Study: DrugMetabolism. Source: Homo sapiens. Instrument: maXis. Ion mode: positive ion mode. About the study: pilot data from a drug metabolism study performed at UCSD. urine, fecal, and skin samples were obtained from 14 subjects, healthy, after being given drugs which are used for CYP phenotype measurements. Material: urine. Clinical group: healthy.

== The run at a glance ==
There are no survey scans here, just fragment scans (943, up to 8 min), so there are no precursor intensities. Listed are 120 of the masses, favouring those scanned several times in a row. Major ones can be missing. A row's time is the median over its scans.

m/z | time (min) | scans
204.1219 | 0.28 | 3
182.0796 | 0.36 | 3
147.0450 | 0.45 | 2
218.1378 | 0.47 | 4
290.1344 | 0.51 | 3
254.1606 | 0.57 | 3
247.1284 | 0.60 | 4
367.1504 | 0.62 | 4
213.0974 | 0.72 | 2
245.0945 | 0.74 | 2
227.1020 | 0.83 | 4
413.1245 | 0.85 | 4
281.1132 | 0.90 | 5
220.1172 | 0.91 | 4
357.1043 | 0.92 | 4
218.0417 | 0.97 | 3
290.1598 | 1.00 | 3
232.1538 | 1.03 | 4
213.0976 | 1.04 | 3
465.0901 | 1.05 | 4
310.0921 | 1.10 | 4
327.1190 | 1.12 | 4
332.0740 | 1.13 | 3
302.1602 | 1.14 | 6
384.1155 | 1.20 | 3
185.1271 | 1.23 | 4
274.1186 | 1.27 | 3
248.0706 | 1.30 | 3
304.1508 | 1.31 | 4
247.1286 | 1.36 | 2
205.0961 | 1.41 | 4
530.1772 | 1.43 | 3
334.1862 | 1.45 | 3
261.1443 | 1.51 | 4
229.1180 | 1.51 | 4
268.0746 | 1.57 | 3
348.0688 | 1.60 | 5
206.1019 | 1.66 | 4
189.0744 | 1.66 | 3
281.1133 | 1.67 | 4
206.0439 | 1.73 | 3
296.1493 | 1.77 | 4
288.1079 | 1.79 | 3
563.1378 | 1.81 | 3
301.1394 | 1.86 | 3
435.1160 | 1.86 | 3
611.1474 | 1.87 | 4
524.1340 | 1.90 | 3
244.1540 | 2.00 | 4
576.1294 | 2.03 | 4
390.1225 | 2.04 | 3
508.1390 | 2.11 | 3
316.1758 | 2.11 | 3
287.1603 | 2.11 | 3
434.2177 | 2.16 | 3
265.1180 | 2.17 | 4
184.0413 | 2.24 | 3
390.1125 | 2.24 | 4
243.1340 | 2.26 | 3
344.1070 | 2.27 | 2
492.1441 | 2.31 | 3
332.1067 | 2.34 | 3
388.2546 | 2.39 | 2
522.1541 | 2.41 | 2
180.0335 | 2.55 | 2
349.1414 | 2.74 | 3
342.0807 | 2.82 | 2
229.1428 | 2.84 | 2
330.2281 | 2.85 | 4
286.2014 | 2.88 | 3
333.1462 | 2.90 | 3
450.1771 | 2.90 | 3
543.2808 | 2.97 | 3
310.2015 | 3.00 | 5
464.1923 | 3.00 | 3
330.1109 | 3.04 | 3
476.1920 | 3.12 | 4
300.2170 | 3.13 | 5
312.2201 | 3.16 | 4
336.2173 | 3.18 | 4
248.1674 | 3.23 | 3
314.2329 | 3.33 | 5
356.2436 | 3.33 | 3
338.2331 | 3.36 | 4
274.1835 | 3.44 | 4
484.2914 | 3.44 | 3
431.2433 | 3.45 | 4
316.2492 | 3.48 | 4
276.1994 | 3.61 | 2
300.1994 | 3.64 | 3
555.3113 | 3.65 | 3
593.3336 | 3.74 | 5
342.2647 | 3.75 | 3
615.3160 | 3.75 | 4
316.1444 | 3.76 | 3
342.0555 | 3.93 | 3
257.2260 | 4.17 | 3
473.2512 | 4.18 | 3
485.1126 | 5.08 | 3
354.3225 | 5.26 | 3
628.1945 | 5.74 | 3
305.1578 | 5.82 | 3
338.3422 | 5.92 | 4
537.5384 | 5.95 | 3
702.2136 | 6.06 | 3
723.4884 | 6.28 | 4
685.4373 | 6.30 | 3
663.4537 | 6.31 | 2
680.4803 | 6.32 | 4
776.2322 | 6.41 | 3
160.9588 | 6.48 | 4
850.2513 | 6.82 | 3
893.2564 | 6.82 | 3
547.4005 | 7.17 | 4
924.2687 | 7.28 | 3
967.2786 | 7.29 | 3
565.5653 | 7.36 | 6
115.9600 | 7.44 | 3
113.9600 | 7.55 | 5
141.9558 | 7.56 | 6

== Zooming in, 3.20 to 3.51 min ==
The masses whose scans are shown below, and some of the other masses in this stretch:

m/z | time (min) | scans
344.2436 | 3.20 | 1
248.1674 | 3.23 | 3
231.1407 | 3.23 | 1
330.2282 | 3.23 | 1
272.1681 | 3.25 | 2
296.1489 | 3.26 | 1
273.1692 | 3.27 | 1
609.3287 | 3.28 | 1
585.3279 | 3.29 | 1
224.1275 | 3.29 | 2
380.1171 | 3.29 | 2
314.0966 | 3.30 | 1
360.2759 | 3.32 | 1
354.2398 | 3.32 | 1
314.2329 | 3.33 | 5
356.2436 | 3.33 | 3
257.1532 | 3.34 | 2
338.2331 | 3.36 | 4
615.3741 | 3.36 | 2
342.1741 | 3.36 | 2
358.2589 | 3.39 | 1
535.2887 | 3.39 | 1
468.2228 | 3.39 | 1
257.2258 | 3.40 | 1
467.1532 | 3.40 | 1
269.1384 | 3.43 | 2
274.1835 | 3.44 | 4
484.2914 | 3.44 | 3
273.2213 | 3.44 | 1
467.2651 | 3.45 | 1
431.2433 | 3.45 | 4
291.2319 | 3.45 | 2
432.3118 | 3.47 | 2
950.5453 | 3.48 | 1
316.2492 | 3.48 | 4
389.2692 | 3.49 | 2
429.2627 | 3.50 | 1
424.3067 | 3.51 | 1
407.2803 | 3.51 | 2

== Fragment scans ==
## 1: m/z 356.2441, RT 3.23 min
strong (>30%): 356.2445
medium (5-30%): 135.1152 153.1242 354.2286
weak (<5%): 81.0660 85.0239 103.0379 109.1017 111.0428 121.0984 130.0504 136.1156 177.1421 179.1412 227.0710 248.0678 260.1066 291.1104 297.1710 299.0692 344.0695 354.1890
Mass differences fit C3H9N to 297.1710. Fragments with one fitting formula: 109.1017 C8H13+, 103.0379 C4H7O3+.

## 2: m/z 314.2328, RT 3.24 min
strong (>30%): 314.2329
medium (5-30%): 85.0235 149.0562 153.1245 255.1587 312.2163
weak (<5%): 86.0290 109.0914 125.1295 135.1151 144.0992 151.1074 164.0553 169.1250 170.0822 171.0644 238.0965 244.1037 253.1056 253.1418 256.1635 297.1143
Ion formula probably C17H32NO4+. A better scan would help confirm this.

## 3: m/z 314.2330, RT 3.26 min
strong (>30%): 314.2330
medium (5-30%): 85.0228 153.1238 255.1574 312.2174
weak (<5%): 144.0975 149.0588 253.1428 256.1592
Composition C17H32NO4+; not identified further.

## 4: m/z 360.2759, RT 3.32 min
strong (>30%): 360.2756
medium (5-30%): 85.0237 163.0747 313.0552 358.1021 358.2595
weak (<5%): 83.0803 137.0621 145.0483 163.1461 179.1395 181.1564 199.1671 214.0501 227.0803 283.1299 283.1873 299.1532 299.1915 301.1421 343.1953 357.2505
Ion formula probably C19H38NO5+. This spectrum alone may not be enough to confirm it.

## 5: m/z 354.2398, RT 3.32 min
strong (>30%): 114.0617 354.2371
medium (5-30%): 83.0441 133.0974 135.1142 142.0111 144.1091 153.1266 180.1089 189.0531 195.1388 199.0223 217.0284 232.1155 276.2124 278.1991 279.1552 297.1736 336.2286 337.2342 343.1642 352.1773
Mass differences fit H2O to 336.2286.

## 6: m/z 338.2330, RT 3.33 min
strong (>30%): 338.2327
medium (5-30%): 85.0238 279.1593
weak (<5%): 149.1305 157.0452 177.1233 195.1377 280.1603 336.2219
Ion formula probably C19H32NO4+. A better scan would help confirm this.
Peak formulas, by exact mass:
  195.1377: C12H19O2+
  279.1593: C16H23O4+
  338.2327: precursor

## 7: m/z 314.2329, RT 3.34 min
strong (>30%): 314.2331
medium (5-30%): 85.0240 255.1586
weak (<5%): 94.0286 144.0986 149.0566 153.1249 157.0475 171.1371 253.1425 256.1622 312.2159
Composition C17H32NO4+; not identified further.

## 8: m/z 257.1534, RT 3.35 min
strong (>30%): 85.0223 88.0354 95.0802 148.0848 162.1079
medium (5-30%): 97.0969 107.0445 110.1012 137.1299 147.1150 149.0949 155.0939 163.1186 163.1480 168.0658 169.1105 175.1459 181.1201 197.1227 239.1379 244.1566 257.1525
Fragments with one fitting formula: 163.1480 C12H19+.

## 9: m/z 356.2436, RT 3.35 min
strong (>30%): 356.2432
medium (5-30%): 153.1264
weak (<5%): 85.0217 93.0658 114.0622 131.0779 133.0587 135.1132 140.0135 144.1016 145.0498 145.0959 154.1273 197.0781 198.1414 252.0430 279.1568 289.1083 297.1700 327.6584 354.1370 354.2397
Ion formula probably C19H34NO5+.
Peak formulas, by exact mass:
  144.1016: C7H14NO2+
  145.0498: C6H9O4+
  153.1264: C10H17O+
  279.1568: C16H23O4+
  297.1700: C16H25O5+
  356.2432: precursor

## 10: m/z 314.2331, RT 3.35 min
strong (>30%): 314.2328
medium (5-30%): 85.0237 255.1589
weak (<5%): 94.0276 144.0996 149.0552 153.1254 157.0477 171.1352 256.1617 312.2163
Ion formula probably C17H32NO4+. A better scan would help confirm this.

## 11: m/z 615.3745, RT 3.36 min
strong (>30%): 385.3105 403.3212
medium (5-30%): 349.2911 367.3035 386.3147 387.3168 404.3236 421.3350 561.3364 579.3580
Ion C32H55O11+, likely [M+H]+ of C32H54O11; structure open. A better scan would help confirm this.
Peak formulas, by exact mass:
  385.3105: C26H41O2+
  403.3212: C26H43O3+

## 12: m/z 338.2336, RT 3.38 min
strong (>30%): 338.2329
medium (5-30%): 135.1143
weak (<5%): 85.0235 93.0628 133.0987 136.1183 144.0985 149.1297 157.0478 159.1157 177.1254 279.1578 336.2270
Ion formula probably C19H32NO4+. A better scan would help confirm this.

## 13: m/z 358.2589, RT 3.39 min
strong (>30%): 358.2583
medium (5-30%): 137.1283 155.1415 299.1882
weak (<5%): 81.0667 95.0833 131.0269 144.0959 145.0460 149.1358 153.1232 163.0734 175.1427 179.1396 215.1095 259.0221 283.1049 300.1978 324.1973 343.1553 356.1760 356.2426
Ion formula probably C19H36NO5+. A better scan would help confirm this.

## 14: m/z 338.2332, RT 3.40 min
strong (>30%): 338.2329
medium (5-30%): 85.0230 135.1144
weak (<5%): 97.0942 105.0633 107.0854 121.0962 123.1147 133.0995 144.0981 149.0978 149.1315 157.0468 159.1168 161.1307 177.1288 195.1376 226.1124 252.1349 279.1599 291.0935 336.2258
Ion formula probably C19H32NO4+. A better scan would help confirm this.

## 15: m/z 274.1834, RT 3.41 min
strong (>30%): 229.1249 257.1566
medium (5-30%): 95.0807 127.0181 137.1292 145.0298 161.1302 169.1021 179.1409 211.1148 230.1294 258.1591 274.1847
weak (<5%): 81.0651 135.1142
Mass differences fit NH3 to 257.1566, C2H7N to 229.1249. Ranked ion formulas (unconfirmed): C14H28NO2S+ 0.36.

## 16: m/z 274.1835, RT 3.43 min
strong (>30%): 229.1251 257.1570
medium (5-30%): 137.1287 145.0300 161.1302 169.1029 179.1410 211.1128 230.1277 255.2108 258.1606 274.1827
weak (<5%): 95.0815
Mass differences fit NH3 to 257.1570, C2H7N to 229.1251. Ranked ion formulas (unconfirmed): C14H28NO2S+ 0.43.

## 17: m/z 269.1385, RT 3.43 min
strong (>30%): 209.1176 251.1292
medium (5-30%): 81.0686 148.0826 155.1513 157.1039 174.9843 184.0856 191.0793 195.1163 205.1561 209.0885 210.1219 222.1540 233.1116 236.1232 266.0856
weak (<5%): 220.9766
Composition C14H21O5+; not identified further. This ion alone may not settle the call.
Peak formulas, by exact mass:
  209.1176: C12H17O3+

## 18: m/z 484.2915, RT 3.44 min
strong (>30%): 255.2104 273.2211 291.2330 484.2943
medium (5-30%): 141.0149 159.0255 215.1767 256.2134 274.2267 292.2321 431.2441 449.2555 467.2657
Ion formula probably C25H42NO8+. A better scan would help confirm this.
Structure candidates for C25H38O8 [M+NH4]+, most likely first:
  Androsterone glucuronide, CC12CCC3C(CCC4CC(OC5OC(C(=O)O)C(O)C(O)C5O)CCC43C)C1CCC2=O 0.13
  5alpha-dihydrotestosterone 17-O-(beta-glucuronate), CC12CCC(=O)CC1CCC1C2CCC2(C)C(OC3OC(C(=O)O)C(O)C(O)C3O)CCC12 0.04
  other 0.83
Peak formulas, by exact mass:
  255.2104: C19H27+
  273.2211: C19H29O+
  484.2943: precursor

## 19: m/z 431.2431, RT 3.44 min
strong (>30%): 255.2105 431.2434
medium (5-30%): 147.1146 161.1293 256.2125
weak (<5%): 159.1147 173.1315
Ion formula probably C25H35O6+. A better scan would help confirm this.
Peak formulas, by exact mass:
  173.1315: C13H17+
  255.2105: C19H27+
  431.2434: precursor

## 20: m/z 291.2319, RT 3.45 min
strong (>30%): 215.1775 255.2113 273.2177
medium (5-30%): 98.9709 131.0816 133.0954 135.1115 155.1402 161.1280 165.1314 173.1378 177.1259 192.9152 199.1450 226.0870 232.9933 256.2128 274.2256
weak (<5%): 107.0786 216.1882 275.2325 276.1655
Composition C19H31O2+; not identified further.
Structure candidates for C19H30O2 [M+H]+, most likely first:
  3-Hydroxyandrostan-16-one, CC12CCC3C(CCC4CC(O)CCC43C)C1CC(=O)C2 0.14
  Dihydrotestosterone, CC12CCC3C(CCC4CC(=O)CCC43C)C1CCC2O 0.10
  Androsterone, CC12CCC3C(CCC4CC(O)CCC43C)C1CCC2=O 0.08
  other 0.68
Peak formulas, by exact mass:
  177.1259: C12H17O+
  215.1775: C16H23+
  255.2113: C19H27+

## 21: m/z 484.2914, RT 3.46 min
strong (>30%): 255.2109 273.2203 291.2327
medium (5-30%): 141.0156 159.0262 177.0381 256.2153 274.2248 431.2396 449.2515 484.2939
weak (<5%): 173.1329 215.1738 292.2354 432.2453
Ion formula probably C25H42NO8+. A better scan would help confirm this.
Structure candidates for C25H38O8 [M+NH4]+, most likely first:
  Androsterone glucuronide, CC12CCC3C(CCC4CC(OC5OC(C(=O)O)C(O)C(O)C5O)CCC43C)C1CCC2=O 0.13
  5alpha-dihydrotestosterone 17-O-(beta-glucuronate), CC12CCC(=O)CC1CCC1C2CCC2(C)C(OC3OC(C(=O)O)C(O)C(O)C3O)CCC12 0.04
  other 0.83
Peak formulas, by exact mass:
  177.0381: C6H9O6+
  255.2109: C19H27+
  273.2203: C19H29O+
  431.2396: C25H35O6+
  449.2515: C25H37O7+
  484.2939: precursor

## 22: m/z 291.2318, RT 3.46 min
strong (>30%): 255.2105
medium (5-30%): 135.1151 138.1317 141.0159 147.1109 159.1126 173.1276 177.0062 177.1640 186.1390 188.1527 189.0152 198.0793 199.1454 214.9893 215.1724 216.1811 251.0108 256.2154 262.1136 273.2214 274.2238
Composition C19H31O2+; not identified further. Some main peaks are unassigned, so the spectrum may be mixed.

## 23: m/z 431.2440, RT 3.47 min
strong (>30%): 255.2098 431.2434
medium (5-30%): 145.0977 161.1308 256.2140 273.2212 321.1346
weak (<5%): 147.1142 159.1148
Ion formula probably C25H35O6+. A better scan would help confirm this.
Peak formulas, by exact mass:
  255.2098: C19H27+
  273.2212: C19H29O+
  431.2434: precursor

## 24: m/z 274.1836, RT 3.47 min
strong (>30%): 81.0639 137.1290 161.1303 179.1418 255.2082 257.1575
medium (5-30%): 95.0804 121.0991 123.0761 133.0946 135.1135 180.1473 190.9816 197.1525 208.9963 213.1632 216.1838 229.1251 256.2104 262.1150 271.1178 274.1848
Mass differences fit NH3 to 257.1575.

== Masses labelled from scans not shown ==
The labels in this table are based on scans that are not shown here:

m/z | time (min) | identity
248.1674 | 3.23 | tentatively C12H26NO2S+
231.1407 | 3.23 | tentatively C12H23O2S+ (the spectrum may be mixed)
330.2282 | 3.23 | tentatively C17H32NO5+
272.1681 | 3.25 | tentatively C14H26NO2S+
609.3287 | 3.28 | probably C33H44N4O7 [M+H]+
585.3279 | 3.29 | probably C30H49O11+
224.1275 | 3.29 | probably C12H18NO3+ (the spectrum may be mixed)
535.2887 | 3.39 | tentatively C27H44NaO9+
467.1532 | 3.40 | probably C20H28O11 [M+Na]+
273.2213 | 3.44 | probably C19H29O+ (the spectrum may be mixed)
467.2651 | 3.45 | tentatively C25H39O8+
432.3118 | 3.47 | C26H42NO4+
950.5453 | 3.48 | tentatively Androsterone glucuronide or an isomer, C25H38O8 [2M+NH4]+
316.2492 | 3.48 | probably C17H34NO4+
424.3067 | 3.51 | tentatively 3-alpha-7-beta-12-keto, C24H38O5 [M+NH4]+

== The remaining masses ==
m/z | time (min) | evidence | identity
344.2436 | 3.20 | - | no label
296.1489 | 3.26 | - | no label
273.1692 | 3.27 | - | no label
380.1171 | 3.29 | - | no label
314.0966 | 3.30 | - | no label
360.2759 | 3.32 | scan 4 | tentatively C19H38NO5+
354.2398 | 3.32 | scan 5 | no label
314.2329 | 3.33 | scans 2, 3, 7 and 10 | tentatively C17H32NO4+
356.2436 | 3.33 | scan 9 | tentatively C19H34NO5+
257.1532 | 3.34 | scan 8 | no label
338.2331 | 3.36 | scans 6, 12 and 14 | tentatively C19H32NO4+
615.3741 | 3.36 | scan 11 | probably C32H54O11 [M+H]+
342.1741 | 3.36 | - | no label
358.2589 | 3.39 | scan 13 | tentatively C19H36NO5+
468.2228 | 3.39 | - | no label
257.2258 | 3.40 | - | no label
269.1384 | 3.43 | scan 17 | probably C14H21O5+
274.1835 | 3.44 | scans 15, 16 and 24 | no label
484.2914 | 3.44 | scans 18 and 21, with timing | probably [M+NH4]+ of the molecule that gives 950.5453 (tentatively Androsterone glucuronide or an isomer)
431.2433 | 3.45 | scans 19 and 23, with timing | probably [M+H-2H2O]+ of the molecule that gives 950.5453 (tentatively Androsterone glucuronide or an isomer)
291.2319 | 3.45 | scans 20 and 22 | C19H31O2+
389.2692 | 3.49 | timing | probably [M+H-H2O]+ of the molecule that gives 424.3067 (tentatively 3-alpha-7-beta-12-keto)
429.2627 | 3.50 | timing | probably [M+Na]+ of the molecule that gives 424.3067 (tentatively 3-alpha-7-beta-12-keto)
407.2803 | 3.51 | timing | probably [M+H]+ of the molecule that gives 424.3067 (tentatively 3-alpha-7-beta-12-keto)

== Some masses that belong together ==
- At 3.48 min, 3 masses probably come from one molecule, tentatively Androsterone glucuronide or an isomer (C25H38O8): 950.5453 [2M+NH4]+, 484.2914 [M+NH4]+ and 431.2433 [M+H-2H2O]+.
- At 3.51 min, 4 masses probably come from one molecule, tentatively 3-alpha-7-beta-12-keto (C24H38O5): 424.3067 [M+NH4]+, 407.2803 [M+H]+, 429.2627 [M+Na]+ and 389.2692 [M+H-H2O]+.